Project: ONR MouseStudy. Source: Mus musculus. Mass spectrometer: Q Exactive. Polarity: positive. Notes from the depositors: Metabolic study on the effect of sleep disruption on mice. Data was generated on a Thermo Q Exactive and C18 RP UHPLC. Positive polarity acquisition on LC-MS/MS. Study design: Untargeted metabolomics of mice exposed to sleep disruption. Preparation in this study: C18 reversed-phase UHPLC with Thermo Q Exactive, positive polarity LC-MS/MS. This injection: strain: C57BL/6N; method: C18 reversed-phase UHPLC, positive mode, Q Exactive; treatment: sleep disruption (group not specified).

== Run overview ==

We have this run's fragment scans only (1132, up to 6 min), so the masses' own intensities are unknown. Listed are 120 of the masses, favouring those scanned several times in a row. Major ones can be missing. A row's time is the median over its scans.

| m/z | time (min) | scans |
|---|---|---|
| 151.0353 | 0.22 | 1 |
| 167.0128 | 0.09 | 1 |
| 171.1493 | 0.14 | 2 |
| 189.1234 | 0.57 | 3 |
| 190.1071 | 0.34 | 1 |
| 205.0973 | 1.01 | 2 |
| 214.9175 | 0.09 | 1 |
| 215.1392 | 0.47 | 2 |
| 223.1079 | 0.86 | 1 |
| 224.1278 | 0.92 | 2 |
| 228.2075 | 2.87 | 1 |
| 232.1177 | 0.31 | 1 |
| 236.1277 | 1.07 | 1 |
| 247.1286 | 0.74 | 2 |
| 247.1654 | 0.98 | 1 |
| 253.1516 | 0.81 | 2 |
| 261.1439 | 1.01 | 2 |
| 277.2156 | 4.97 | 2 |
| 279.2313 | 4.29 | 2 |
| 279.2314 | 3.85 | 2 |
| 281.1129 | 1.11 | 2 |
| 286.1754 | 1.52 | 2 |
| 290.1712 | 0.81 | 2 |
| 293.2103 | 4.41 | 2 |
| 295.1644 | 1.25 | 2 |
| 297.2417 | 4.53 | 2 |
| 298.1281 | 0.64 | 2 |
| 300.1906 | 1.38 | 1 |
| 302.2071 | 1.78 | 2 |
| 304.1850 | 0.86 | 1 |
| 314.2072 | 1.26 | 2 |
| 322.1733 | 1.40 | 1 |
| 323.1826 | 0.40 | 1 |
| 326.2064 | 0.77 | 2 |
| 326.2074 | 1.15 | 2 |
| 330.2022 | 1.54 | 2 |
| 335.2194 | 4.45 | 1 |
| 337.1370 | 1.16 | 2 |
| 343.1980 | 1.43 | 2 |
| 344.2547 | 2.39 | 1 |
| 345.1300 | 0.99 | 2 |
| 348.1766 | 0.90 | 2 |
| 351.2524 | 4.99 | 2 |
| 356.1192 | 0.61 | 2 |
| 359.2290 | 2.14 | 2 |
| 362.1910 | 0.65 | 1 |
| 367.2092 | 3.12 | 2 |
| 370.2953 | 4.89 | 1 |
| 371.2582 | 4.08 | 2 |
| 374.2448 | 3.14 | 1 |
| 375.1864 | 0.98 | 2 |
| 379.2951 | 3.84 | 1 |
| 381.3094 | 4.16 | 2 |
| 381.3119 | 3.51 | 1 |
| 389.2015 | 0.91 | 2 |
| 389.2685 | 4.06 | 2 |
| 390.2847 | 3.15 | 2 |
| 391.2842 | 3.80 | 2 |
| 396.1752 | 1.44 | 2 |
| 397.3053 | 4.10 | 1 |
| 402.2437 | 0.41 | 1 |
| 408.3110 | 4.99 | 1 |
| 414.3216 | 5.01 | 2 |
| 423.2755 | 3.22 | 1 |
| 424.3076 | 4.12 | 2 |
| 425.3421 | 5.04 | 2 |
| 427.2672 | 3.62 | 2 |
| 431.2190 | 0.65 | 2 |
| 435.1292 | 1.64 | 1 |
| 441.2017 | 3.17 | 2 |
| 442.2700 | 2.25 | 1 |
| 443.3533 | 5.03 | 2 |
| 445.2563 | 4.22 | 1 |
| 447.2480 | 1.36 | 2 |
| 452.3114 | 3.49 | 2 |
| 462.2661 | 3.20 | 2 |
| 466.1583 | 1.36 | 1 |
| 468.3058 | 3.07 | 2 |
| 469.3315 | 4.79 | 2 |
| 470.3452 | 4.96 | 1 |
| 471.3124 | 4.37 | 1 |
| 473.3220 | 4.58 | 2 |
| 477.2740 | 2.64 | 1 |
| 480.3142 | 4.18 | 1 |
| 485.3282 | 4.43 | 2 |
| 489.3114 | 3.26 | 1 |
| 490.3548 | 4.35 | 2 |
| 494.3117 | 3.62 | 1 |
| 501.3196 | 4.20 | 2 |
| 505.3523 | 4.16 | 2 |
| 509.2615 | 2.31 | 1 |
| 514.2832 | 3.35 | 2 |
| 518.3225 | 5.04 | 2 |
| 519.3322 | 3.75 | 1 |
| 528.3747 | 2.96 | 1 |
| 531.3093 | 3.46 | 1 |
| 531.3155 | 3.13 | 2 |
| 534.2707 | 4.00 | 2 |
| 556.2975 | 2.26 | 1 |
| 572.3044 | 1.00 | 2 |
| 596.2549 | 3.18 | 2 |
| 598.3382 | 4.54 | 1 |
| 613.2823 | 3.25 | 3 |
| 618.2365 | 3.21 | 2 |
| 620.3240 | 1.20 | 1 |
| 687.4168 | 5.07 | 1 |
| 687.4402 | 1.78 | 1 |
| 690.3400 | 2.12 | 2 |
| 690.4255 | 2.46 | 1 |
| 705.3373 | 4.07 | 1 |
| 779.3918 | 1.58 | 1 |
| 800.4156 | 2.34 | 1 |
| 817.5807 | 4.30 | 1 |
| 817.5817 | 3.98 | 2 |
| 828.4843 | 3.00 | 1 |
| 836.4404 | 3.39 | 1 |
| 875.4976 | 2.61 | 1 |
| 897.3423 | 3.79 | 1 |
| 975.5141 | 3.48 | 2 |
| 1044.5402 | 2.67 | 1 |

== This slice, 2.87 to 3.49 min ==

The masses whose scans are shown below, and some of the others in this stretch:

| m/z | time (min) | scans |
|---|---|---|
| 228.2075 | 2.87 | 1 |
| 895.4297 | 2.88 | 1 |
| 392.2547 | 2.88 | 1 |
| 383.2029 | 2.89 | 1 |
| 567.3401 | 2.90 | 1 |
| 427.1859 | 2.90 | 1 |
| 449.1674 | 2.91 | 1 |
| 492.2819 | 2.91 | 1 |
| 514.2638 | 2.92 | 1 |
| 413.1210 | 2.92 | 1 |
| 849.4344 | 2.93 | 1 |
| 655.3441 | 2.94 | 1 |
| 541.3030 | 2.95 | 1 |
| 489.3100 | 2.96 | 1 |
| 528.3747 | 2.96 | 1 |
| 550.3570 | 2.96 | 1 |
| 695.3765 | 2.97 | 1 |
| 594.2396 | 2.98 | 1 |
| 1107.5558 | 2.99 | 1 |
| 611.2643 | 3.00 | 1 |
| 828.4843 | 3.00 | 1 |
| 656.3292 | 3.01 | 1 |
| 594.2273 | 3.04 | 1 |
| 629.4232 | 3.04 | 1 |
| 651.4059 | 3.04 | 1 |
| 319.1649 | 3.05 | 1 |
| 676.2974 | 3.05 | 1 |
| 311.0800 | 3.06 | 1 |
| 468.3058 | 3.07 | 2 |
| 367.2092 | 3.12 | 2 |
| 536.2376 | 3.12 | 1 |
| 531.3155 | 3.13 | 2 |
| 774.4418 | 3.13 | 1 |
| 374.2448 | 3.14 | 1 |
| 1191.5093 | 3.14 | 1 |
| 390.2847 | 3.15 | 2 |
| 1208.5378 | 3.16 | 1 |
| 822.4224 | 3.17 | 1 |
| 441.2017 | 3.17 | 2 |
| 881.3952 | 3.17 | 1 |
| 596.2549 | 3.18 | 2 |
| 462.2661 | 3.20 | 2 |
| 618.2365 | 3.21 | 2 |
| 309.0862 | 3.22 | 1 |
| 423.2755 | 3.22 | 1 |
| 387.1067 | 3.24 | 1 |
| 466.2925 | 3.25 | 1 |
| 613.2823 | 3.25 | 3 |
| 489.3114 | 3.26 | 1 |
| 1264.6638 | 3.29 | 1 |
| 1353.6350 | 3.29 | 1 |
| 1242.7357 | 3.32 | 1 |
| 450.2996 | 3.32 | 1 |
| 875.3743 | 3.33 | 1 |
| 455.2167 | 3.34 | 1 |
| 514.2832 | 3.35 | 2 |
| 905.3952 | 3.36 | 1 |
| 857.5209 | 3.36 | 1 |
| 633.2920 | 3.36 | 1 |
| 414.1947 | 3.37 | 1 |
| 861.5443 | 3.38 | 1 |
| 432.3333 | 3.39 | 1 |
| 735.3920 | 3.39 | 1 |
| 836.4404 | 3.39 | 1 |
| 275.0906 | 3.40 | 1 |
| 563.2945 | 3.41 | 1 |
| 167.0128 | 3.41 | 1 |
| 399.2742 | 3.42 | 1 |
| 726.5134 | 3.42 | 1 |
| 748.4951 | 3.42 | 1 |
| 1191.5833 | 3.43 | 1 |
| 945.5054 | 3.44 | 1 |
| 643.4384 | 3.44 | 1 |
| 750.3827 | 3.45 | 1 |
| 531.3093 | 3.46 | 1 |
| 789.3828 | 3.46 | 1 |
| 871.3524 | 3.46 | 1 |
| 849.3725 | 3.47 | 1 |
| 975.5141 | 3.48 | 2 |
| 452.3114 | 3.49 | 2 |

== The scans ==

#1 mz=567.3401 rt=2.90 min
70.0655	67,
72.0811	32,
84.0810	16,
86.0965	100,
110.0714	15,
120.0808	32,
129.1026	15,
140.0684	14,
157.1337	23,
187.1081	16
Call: By mass alone: 157.1337 C8H17N2O+, 129.1026 C6H13N2O+, 120.0808 C8H10N+, 110.0714 C5H8N3+, 86.0965 C5H12N+, 84.0810 C5H10N+, 72.0811 C4H10N+, 70.0655 C4H8N+. Possible markers: 120.0808 (phenylalanine immonium), 86.0965 (leucine or isoleucine immonium), 84.0810 (lysine or pipecolate immonium).

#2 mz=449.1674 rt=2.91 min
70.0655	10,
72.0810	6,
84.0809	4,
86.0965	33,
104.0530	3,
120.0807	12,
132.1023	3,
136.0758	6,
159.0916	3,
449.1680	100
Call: Ion C23H26N2NaO6+, likely [M+Na]+ of C23H26N2O6; structure open. This ion alone may not settle the call. Confidence 0.93.
Peak formulas, by exact mass:
  70.0655: C4H8N+
  72.0810: C4H10N+
  84.0809: C5H10N+
  86.0965: C5H12N+
  120.0807: C8H10N+
  132.1023: C6H14NO2+
  136.0758: C8H10NO+
  159.0916: C10H11N2+
  449.1680: precursor

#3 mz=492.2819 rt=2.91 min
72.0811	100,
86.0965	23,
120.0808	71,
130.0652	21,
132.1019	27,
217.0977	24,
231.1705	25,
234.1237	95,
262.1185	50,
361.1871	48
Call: Ion C24H38N5O6+, likely [M+H]+ of C24H37N5O6; structure open. Confidence 0.98. Likely class: Polypeptides.
Peak formulas, by exact mass:
  72.0811: C4H10N+
  86.0965: C5H12N+
  120.0808: C8H10N+
  130.0652: C9H8N+
  132.1019: C6H14NO2+
  217.0977: C12H13N2O2+
  231.1705: C11H23N2O3+
  234.1237: C12H16N3O2+
  262.1185: C13H16N3O3+
  361.1871: C18H25N4O4+ loss of C6H13NO2
Chance of each structure for C24H37N5O6 [M+H]+:
  0.13 CC(C)CC(NC(=O)C(NC(=O)C(Cc1ccccc1)NC(=O)C(N)CC(N)=O)C(C)C)C(=O)O (in silico)
  0.05 CCC(C)C(NC(=O)C(NC(=O)C(Cc1ccccc1)NC(=O)C(N)CC(N)=O)C(C)C)C(=O)O (in silico)
  0.82 something else

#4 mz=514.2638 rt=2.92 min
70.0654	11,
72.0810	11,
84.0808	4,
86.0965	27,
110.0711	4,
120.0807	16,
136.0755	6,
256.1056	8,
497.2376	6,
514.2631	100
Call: Comes out with scan 3, and the two masses fit one molecule, C24H37N5O6, as [M+H]+ there and [M+Na]+ here. So this ion is probably C24H37N5NaO6+.
Peak formulas, by exact mass:
  70.0654: C4H8N+
  72.0810: C4H10N+
  84.0808: C5H10N+
  86.0965: C5H12N+
  110.0711: C5H8N3+
  120.0807: C8H10N+
  136.0755: C8H10NO+
  256.1056: C12H15N3NaO2+
  497.2376: C24H34N4NaO6+ loss of NH3
  514.2631: precursor

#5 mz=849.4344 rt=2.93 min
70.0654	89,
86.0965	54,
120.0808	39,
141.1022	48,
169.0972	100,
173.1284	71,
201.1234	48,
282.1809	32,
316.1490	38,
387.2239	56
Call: Ion C39H61N8O13+, likely [M+H]+ of C39H60N8O13; structure open. Confidence 0.95. Likely class: Polypeptides.
Peak formulas, by exact mass:
  70.0654: C4H8N+
  86.0965: C5H12N+
  120.0808: C8H10N+
  141.1022: C7H13N2O+
  169.0972: C8H13N2O2+
  173.1284: C8H17N2O2+
  201.1234: C9H17N2O3+
  282.1809: C14H24N3O3+

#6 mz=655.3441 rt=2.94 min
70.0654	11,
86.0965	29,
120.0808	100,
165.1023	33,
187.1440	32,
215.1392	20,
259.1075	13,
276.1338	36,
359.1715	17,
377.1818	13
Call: Ion C33H47N6O8+, likely [M+H]+ of C33H46N6O8; structure open. Confidence 0.94. Likely class: Carboxylic acids and derivatives.
Peak formulas, by exact mass:
  70.0654: C4H8N+
  86.0965: C5H12N+
  120.0808: C8H10N+
  165.1023: C9H13N2O+
  187.1440: C9H19N2O2+
  215.1392: C10H19N2O3+
  259.1075: C14H15N2O3+
  276.1338: C14H18N3O3+
  377.1818: C18H25N4O5+

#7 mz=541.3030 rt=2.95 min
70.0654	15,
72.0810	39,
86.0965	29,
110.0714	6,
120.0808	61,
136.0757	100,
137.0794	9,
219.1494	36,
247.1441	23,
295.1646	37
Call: Ion C29H41N4O6+, likely [M+H]+ of C29H40N4O6; structure open. Confidence 0.92.
Peak formulas, by exact mass:
  70.0654: C4H8N+
  72.0810: C4H10N+
  86.0965: C5H12N+
  110.0714: C5H8N3+
  120.0808: C8H10N+
  136.0757: C8H10NO+
  219.1494: C13H19N2O+
  247.1441: C14H19N2O2+
  295.1646: C15H23N2O4+
Chance of each structure for C29H40N4O6 [M+H]+:
  0.12 CCC(C)C(NC(=O)C(Cc1ccc(O)cc1)NC(=O)C(Cc1ccccc1)NC(=O)C(N)C(C)C)C(=O)O (in silico)
  0.88 something else

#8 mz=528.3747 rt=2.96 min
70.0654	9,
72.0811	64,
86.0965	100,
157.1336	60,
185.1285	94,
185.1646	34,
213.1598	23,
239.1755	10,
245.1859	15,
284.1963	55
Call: Ion C26H50N5O6+, likely [M+H]+ of C26H49N5O6; structure open. Confidence 0.99.
Peak formulas, by exact mass:
  70.0654: C4H8N+
  72.0811: C4H10N+
  86.0965: C5H12N+
  157.1336: C8H17N2O+
  185.1285: C9H17N2O2+
  185.1646: C10H21N2O+
  213.1598: C11H21N2O2+
  239.1755: C13H23N2O2+
  245.1859: C12H25N2O3+
  284.1963: C14H26N3O3+

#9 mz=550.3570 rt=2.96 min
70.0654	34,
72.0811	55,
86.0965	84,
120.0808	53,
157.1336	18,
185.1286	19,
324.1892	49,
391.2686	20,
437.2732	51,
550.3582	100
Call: Comes out with scan 8, and together they fit one molecule, C26H49N5O6, as [M+H]+ there and [M+Na]+ here. So this ion is probably C26H49N5NaO6+.
Peak formulas, by exact mass:
  70.0654: C4H8N+
  72.0811: C4H10N+
  86.0965: C5H12N+
  120.0808: C8H10N+
  157.1336: C8H17N2O+
  185.1286: C9H17N2O2+
  391.2686: C19H36N4NaO3+ loss of C7H13NO3
  437.2732: C20H38N4NaO5+ loss of C6H11NO
  550.3582: precursor

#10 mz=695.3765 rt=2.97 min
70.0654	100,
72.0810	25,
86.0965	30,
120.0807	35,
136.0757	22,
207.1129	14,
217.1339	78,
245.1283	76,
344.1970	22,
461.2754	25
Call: Ion C36H51N6O8+, likely [M+H]+ of C36H50N6O8; structure open. Confidence 0.97.
Peak formulas, by exact mass:
  70.0654: C4H8N+
  72.0810: C4H10N+
  86.0965: C5H12N+
  120.0807: C8H10N+
  136.0757: C8H10NO+
  207.1129: C11H15N2O2+
  217.1339: C13H17N2O+
  245.1283: C14H17N2O2+
  344.1970: C19H26N3O3+
  461.2754: C24H37N4O5+
Chance of each structure for C36H50N6O8 [M+H]+:
  0.23 CC(NC(=O)C(N)Cc1ccc(O)cc1)C(=O)N1CCCC1C(=O)NC(Cc1ccccc1)C(=O)NC(C(=O)NC(C(=O)O)C(C)C)C(C)C (in silico)
  0.77 something else

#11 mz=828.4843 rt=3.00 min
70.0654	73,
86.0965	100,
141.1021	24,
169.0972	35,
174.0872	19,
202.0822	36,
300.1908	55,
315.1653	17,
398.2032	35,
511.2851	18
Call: Tentative composition C42H66N7O10+. This ion alone may not settle the call. Confidence 0.58.
Peak formulas, by exact mass:
  70.0654: C4H8N+
  86.0965: C5H12N+
  141.1021: C7H13N2O+
  169.0972: C8H13N2O2+
  174.0872: C6H12N3O3+
  202.0822: C7H12N3O4+
  300.1908: C14H26N3O4+

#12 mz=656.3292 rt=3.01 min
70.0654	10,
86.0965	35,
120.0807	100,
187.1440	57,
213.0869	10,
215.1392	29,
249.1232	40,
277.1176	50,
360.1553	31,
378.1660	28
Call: Ion C33H46N5O9+, likely [M+H]+ of C33H45N5O9; structure open. Confidence 1.00.
Peak formulas, by exact mass:
  70.0654: C4H8N+
  86.0965: C5H12N+
  120.0807: C8H10N+
  187.1440: C9H19N2O2+
  213.0869: C9H13N2O4+
  215.1392: C10H19N2O3+
  249.1232: C13H17N2O3+
  277.1176: C14H17N2O4+
  360.1553: C18H22N3O5+
  378.1660: C18H24N3O6+
Chance of each structure for C33H45N5O9 [M+H]+:
  0.07 CCC(C)C(NC(=O)C(NC(=O)C(CCC(=O)O)NC(=O)C(N)Cc1ccccc1)C(C)O)C(=O)NC(Cc1ccccc1)C(=O)O (in silico)
  0.06 CC(C)CC(NC(=O)C(NC(=O)C(CCC(=O)O)NC(=O)C(N)Cc1ccccc1)C(C)O)C(=O)NC(Cc1ccccc1)C(=O)O (in silico)
  0.87 something else

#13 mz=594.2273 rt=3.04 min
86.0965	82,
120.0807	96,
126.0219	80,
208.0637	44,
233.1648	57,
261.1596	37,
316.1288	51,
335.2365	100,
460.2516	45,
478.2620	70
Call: By mass alone: 120.0807 C8H10N+, 86.0965 C5H12N+. Possible markers: 120.0807 (phenylalanine immonium), 86.0965 (leucine or isoleucine immonium).

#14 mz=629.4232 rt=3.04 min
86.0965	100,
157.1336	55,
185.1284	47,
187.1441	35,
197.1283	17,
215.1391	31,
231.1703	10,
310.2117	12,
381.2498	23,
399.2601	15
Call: Ion C30H57N6O8+, likely [M+H]+ of C30H56N6O8; structure open. Confidence 0.98.
Peak formulas, by exact mass:
  86.0965: C5H12N+
  157.1336: C8H17N2O+
  185.1284: C9H17N2O2+
  187.1441: C9H19N2O2+
  197.1283: C10H17N2O2+
  215.1391: C10H19N2O3+
  231.1703: C11H23N2O3+
  310.2117: C16H28N3O3+
  399.2601: C19H35N4O5+

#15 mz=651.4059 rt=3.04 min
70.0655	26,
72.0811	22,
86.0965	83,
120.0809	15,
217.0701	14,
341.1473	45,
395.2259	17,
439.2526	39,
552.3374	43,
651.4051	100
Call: Elutes with scan 14, and the two masses fit one molecule, C30H56N6O8, as [M+H]+ there and [M+Na]+ here. The ion is then C30H56N6NaO8+.
Peak formulas, by exact mass:
  70.0655: C4H8N+
  72.0811: C4H10N+
  86.0965: C5H12N+
  120.0809: C8H10N+
  651.4051: precursor

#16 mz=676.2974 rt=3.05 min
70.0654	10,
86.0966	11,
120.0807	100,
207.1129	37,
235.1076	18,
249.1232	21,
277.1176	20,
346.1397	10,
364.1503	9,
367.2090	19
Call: Ion C35H42N5O9+, likely [M+H]+ of C35H41N5O9; structure open. Confidence 0.99. Likely class: Carboxylic acids and derivatives.
Peak formulas, by exact mass:
  70.0654: C4H8N+
  86.0966: C5H12N+
  120.0807: C8H10N+
  207.1129: C11H15N2O2+
  235.1076: C12H15N2O3+
  249.1232: C13H17N2O3+
  277.1176: C14H17N2O4+
  346.1397: C17H20N3O5+
  364.1503: C17H22N3O6+
  367.2090: C15H31N2O8+
Chance of each structure for C35H41N5O9 [M+H]+:
  0.19 NC(Cc1ccccc1)C(=O)NC(CCC(=O)O)C(=O)NC(CO)C(=O)NC(Cc1ccccc1)C(=O)NC(Cc1ccccc1)C(=O)O (in silico)
  0.03 NC(CO)C(=O)NC(Cc1ccccc1)C(=O)NC(CCC(=O)O)C(=O)NC(Cc1ccccc1)C(=O)NC(Cc1ccccc1)C(=O)O (in silico)
  0.78 something else

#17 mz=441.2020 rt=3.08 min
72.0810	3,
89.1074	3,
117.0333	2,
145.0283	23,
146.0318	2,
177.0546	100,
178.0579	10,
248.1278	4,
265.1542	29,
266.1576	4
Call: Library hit: Diferuloyl putrescine; C24H28N2O6; [M+H]+; COc1cc(C=CC(=O)NCCCCNC(=O)C=Cc2ccc(O)c(OC)c2)ccc1O.
Peak formulas, by exact mass:
  117.0333: C8H5O+
  145.0283: C9H5O2+
  177.0546: C10H9O3+ feruloyl acylium
  248.1278: C14H18NO3+ (*CCCCNC(=O)C=Cc1ccc(O)c(OC)c1)
  265.1542: C14H21N2O3+ (*NCCCCNC(=O)C=Cc1ccc(O)c(OC)c1)

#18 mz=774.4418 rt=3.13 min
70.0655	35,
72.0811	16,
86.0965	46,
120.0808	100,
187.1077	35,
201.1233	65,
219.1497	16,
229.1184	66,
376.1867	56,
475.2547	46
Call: Tentative composition C38H60N7O10+. Confidence 0.67.
Peak formulas, by exact mass:
  70.0655: C4H8N+
  72.0811: C4H10N+
  86.0965: C5H12N+
  120.0808: C8H10N+
  187.1077: C8H15N2O3+
  201.1233: C9H17N2O3+
  219.1497: C13H19N2O+
  229.1184: C10H17N2O4+

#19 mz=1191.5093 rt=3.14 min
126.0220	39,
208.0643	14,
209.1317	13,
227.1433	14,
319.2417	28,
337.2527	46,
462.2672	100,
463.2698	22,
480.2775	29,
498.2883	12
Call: Unknown.

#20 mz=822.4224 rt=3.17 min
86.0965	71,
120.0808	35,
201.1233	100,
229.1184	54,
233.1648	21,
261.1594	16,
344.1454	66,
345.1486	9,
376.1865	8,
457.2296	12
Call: Ion C38H60N7O13+, likely [M+H]+ of C38H59N7O13; structure open. Confidence 0.95.
Peak formulas, by exact mass:
  86.0965: C5H12N+
  120.0808: C8H10N+
  201.1233: C9H17N2O3+
  229.1184: C10H17N2O4+
  233.1648: C14H21N2O+
  261.1594: C15H21N2O2+

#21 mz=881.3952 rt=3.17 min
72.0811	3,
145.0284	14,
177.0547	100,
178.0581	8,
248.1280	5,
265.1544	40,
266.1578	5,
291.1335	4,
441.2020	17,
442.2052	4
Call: Elutes with scan 17, and the two masses fit one molecule, C24H28N2O6, as [M+H]+ there and [2M+H]+ here. That would make the ion C48H57N4O12+.
Peak formulas, by exact mass:
  145.0284: C9H5O2+
  177.0547: C10H9O3+
  248.1280: C14H18NO3+
  265.1544: C14H21N2O3+
  291.1335: C15H19N2O4+
  441.2020: C24H29N2O6+

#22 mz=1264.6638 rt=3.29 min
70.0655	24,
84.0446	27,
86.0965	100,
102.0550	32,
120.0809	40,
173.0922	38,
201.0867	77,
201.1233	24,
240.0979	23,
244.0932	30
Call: By mass alone: 173.0922 C7H13N2O3+, 120.0809 C8H10N+, 102.0550 C4H8NO2+, 86.0965 C5H12N+, 84.0446 C4H6NO+, 70.0655 C4H8N+. Possible markers: 120.0809 (phenylalanine immonium), 86.0965 (leucine or isoleucine immonium), 84.0446 (glutamate or glutamine fragment).

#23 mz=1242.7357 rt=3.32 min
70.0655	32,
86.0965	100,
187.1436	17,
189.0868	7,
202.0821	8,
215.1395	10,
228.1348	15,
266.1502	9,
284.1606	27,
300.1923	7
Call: By mass alone: 86.0965 C5H12N+, 70.0655 C4H8N+. Possible markers: 70.0655 (proline immonium).

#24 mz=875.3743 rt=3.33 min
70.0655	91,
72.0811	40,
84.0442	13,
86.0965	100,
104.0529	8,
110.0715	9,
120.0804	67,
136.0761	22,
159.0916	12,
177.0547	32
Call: By mass alone: 159.0916 C10H11N2+, 136.0761 C8H10NO+, 120.0804 C8H10N+, 86.0965 C5H12N+, 84.0442 C4H6NO+, 72.0811 C4H10N+, 70.0655 C4H8N+. Possible markers: 136.0761 (tyrosine immonium), 120.0804 (phenylalanine immonium), 86.0965 (leucine or isoleucine immonium).

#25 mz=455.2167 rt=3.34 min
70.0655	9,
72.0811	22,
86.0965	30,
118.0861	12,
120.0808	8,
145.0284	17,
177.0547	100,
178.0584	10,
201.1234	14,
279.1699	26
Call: Ion C25H31N2O6+, likely [M+H]+ of C25H30N2O6; structure open. Confidence 0.95.
Peak formulas, by exact mass:
  70.0655: C4H8N+
  72.0811: C4H10N+
  86.0965: C5H12N+
  118.0861: C5H12NO2+
  120.0808: C8H10N+
  145.0284: C9H5O2+
  177.0547: C10H9O3+
  201.1234: C9H17N2O3+
  279.1699: C15H23N2O3+ loss of C10H8O3
Chance of each structure for C25H30N2O6 [M+H]+:
  0.14 COc1cc(C=CC(=O)NCCCCCNC(=O)C=Cc2ccc(O)c(OC)c2)ccc1O (in silico)
  0.03 COc1cc(C=CC(=O)N(CCCCCN)C(=O)C=Cc2ccc(O)c(OC)c2)ccc1O (in silico)
  0.83 something else

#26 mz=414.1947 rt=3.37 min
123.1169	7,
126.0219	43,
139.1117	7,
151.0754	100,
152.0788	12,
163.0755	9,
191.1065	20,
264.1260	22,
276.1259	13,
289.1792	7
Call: Ion C20H32NO6S+, likely [M+H]+ of C20H31NO6S; structure open. Confidence 0.98. Likely class: Benzopyrans.
Peak formulas, by exact mass:
  123.1169: C9H15+
  126.0219: C2H8NO3S+
  139.1117: C9H15O+
  151.0754: C9H11O2+
  163.0755: C10H11O2+
  191.1065: C12H15O2+
  264.1260: C11H22NO4S+ loss of C9H10O2
  276.1259: C12H22NO4S+ loss of C8H10O2
  289.1792: C18H25O3+ loss of C2H7NO3S
Chance of each structure for C20H31NO6S [M+H]+:
  0.21 Cc1c(O)cc2c(c1C)OC(C)(CCCC(C)C(=O)NCCS(=O)(=O)O)CC2 (in silico)
  0.79 something else

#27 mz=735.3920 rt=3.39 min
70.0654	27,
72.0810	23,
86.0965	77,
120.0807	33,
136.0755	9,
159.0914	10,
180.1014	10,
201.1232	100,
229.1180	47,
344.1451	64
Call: Ion C35H55N6O11+, likely [M+H]+ of C35H54N6O11; structure open. Confidence 0.98.
Peak formulas, by exact mass:
  70.0654: C4H8N+
  72.0810: C4H10N+
  86.0965: C5H12N+
  120.0807: C8H10N+
  136.0755: C8H10NO+
  159.0914: C10H11N2+
  180.1014: C10H14NO2+
  201.1232: C9H17N2O3+
  229.1180: C10H17N2O4+
  344.1451: C14H22N3O7+

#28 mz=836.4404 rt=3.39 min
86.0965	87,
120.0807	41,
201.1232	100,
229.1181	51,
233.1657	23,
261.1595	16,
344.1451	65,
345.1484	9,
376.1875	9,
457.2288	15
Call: Ion C39H62N7O13+, likely [M+H]+ of C39H61N7O13; structure open. Confidence 0.93.
Peak formulas, by exact mass:
  86.0965: C5H12N+
  120.0807: C8H10N+
  201.1232: C9H17N2O3+
  229.1181: C10H17N2O4+
  233.1657: C14H21N2O+
  261.1595: C15H21N2O2+

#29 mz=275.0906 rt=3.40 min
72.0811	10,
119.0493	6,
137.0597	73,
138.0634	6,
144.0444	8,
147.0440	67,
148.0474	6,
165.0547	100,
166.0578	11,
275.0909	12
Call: Ion C15H15O5+, likely [M+H]+ of C15H14O5; structure open. Confidence 0.97. Likely class: Stilbenes.
Peak formulas, by exact mass:
  119.0493: C8H7O+ loss of C7H8O4
  137.0597: C8H9O2+ loss of C7H6O3
  147.0440: C9H7O2+ loss of C6H8O3
  165.0547: C9H9O3+ loss of C6H6O2
  275.0909: precursor
Chance of each structure for C15H14O5 [M+H]+:
  0.17 1,2-bis(3,4-dihydroxyphenyl)propan-1-one, CC(C(=O)c1ccc(O)c(O)c1)c1ccc(O)c(O)c1
  0.83 something else

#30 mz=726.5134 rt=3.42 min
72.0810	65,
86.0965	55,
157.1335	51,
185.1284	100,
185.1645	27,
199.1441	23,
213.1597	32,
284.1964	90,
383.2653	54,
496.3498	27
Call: Ion C36H68N7O8+, likely [M+H]+ of C36H67N7O8; structure open. Confidence 0.97.
Peak formulas, by exact mass:
  72.0810: C4H10N+
  86.0965: C5H12N+
  157.1335: C8H17N2O+
  185.1284: C9H17N2O2+
  185.1645: C10H21N2O+
  199.1441: C10H19N2O2+
  213.1597: C11H21N2O2+
  284.1964: C14H26N3O3+
  496.3498: C25H46N5O5+

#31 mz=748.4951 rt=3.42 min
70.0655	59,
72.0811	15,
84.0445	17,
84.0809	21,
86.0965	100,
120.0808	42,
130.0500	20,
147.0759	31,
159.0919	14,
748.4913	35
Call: Comes out with scan 30, and together they fit one molecule, C36H67N7O8, as [M+H]+ there and [M+Na]+ here. That would make the ion C36H67N7NaO8+.
Peak formulas, by exact mass:
  70.0655: C4H8N+
  72.0811: C4H10N+
  84.0445: C4H6NO+
  84.0809: C5H10N+
  86.0965: C5H12N+
  120.0808: C8H10N+
  130.0500: C5H8NO3+
  147.0759: C5H11N2O3+
  159.0919: C10H11N2+
  748.4913: precursor

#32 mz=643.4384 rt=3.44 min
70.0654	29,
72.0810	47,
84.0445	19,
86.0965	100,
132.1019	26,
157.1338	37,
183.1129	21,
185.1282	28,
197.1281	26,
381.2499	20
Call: Ion C31H59N6O8+, likely [M+H]+ of C31H58N6O8; structure open. Confidence 0.93. Likely class: Carboxylic acids and derivatives.
Peak formulas, by exact mass:
  70.0654: C4H8N+
  72.0810: C4H10N+
  84.0445: C4H6NO+
  86.0965: C5H12N+
  132.1019: C6H14NO2+
  157.1338: C8H17N2O+
  183.1129: C9H15N2O2+
  185.1282: C9H17N2O2+
  197.1281: C10H17N2O2+

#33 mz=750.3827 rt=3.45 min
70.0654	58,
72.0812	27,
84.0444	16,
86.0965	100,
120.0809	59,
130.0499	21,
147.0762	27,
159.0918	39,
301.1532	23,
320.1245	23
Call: Ion C38H52N7O9+, likely [M+H]+ of C38H51N7O9; structure open. Confidence 0.89. Likely class: Polypeptides. A better scan would help confirm this.
Peak formulas, by exact mass:
  70.0654: C4H8N+
  72.0812: C4H10N+
  84.0444: C4H6NO+
  86.0965: C5H12N+
  120.0809: C8H10N+
  130.0499: C5H8NO3+
  147.0762: C5H11N2O3+
  159.0918: C10H11N2+

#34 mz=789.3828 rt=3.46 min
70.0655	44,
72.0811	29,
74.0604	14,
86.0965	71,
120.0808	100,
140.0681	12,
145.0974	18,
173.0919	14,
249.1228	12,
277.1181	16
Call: Ion C41H53N6O10+, likely [M+H]+ of C41H52N6O10; structure open. A better scan would help confirm this. Confidence 0.89.
Peak formulas, by exact mass:
  70.0655: C4H8N+
  72.0811: C4H10N+
  74.0604: C3H8NO+
  86.0965: C5H12N+
  120.0808: C8H10N+
  145.0974: C6H13N2O2+
  173.0919: C7H13N2O3+
  249.1228: C13H17N2O3+
  277.1181: C14H17N2O4+

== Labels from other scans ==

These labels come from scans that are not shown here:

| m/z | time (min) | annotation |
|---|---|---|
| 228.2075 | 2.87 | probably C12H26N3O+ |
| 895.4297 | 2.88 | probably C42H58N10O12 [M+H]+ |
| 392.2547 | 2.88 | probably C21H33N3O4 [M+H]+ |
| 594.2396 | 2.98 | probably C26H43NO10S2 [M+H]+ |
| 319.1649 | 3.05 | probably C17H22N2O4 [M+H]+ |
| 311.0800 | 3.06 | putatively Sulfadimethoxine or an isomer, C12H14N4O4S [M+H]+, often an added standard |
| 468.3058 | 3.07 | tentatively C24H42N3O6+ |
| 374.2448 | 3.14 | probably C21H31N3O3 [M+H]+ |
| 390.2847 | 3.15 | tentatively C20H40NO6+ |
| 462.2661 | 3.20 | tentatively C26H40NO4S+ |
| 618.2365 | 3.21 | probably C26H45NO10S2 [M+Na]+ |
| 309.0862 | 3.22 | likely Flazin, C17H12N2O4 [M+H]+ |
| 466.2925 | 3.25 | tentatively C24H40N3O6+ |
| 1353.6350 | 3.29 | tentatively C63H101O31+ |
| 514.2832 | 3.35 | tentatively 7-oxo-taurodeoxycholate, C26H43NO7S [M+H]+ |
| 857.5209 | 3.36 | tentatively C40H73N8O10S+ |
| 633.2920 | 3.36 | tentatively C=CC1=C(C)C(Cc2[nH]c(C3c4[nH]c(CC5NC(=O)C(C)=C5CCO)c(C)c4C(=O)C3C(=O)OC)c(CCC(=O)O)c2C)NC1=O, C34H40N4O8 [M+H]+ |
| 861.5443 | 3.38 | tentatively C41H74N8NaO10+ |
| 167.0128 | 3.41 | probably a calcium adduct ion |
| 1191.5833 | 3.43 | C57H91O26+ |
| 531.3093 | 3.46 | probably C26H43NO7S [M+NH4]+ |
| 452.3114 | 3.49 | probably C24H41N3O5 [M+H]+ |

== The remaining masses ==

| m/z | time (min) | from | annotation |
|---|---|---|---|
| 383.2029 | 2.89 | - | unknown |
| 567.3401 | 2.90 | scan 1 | unknown |
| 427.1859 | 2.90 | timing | probably [M+H]+ of the molecule that gives 449.1674 (C23H26N2O6) |
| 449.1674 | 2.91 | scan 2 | probably C23H26N2O6 [M+Na]+ |
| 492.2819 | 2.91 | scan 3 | probably C24H37N5O6 [M+H]+ |
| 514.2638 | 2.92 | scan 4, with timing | probably [M+Na]+ of the molecule that gives 492.2819 (C24H37N5O6) |
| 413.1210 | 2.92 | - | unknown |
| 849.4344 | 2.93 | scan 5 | probably C39H60N8O13 [M+H]+ |
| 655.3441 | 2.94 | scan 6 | probably C33H46N6O8 [M+H]+ |
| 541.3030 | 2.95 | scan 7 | probably C29H40N4O6 [M+H]+ |
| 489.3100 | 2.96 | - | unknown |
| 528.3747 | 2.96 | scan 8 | probably C26H49N5O6 [M+H]+ |
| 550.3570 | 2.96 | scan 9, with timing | probably [M+Na]+ of the molecule that gives 528.3747 (C26H49N5O6) |
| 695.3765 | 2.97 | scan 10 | probably C36H50N6O8 [M+H]+ |
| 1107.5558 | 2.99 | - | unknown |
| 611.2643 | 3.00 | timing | probably [M+NH4]+ of the molecule that gives 594.2396 (C26H43NO10S2) |
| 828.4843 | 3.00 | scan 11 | tentatively C42H66N7O10+ |
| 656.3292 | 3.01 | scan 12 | probably C33H45N5O9 [M+H]+ |
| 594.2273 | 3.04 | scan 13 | unknown |
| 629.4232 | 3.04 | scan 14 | probably C30H56N6O8 [M+H]+ |
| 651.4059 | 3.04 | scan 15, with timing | probably [M+Na]+ of the molecule that gives 629.4232 (C30H56N6O8) |
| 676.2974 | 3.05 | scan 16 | probably C35H41N5O9 [M+H]+ |
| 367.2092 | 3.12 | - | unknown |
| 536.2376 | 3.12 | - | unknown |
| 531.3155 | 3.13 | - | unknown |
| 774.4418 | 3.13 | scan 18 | tentatively C38H60N7O10+ |
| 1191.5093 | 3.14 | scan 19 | unknown |
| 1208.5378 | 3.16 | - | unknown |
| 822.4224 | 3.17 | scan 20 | probably C38H59N7O13 [M+H]+ |
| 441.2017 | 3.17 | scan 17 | putatively Diferuloyl putrescine, C24H28N2O6 [M+H]+ |
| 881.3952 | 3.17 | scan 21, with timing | probably [2M+H]+ of the molecule that gives 441.2017 (putatively Diferuloyl putrescine) |
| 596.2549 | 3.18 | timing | probably [M+H]+ of the molecule that gives 618.2365 (C26H45NO10S2) |
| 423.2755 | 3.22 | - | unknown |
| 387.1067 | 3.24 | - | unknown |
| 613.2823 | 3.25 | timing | probably [M+NH4]+ of the molecule that gives 618.2365 (C26H45NO10S2) |
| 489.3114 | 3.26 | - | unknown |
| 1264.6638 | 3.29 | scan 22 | unknown |
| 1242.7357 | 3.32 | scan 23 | unknown |
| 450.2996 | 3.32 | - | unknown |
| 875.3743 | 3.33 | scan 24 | unknown |
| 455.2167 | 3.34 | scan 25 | probably C25H30N2O6 [M+H]+ |
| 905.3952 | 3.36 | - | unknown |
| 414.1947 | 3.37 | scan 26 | probably C20H31NO6S [M+H]+ |
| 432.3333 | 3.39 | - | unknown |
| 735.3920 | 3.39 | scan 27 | probably C35H54N6O11 [M+H]+ |
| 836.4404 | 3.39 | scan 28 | probably C39H61N7O13 [M+H]+ |
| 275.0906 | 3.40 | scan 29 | probably C15H14O5 [M+H]+ |
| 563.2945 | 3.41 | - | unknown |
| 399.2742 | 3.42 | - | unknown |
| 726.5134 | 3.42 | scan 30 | probably C36H67N7O8 [M+H]+ |
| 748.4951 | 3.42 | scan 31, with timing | probably [M+Na]+ of the molecule that gives 726.5134 (C36H67N7O8) |
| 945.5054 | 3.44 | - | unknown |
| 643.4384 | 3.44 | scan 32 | probably C31H58N6O8 [M+H]+ |
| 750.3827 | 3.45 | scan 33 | probably C38H51N7O9 [M+H]+ |
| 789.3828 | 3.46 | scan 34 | probably C41H52N6O10 [M+H]+ |
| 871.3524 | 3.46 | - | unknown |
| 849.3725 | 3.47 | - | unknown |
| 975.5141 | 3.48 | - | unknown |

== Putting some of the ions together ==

- At 2.91 min, 2 masses probably come from one molecule, C23H26N2O6: 449.1674 [M+Na]+ and 427.1859 [M+H]+.
- At 2.91 min, 2 masses probably come from one molecule, C24H37N5O6: 492.2819 [M+H]+ and 514.2638 [M+Na]+.
- At 2.96 min, 2 masses probably come from one molecule, C26H49N5O6: 528.3747 [M+H]+ and 550.3570 [M+Na]+.
- At 2.98 min, 2 masses probably come from one molecule, C26H43NO10S2: 594.2396 [M+H]+ and 611.2643 [M+NH4]+.
- At 3.04 min, 2 masses probably come from one molecule, C30H56N6O8: 629.4232 [M+H]+ and 651.4059 [M+Na]+.
- At 3.17 min, 2 masses probably come from one molecule, putatively Diferuloyl putrescine (C24H28N2O6): 441.2017 [M+H]+ and 881.3952 [2M+H]+.
- At 3.21 min, 3 masses probably come from one molecule, C26H45NO10S2: 618.2365 [M+Na]+, 596.2549 [M+H]+ and 613.2823 [M+NH4]+.
- At 3.42 min, 2 masses probably come from one molecule, C36H67N7O8: 726.5134 [M+H]+ and 748.4951 [M+Na]+.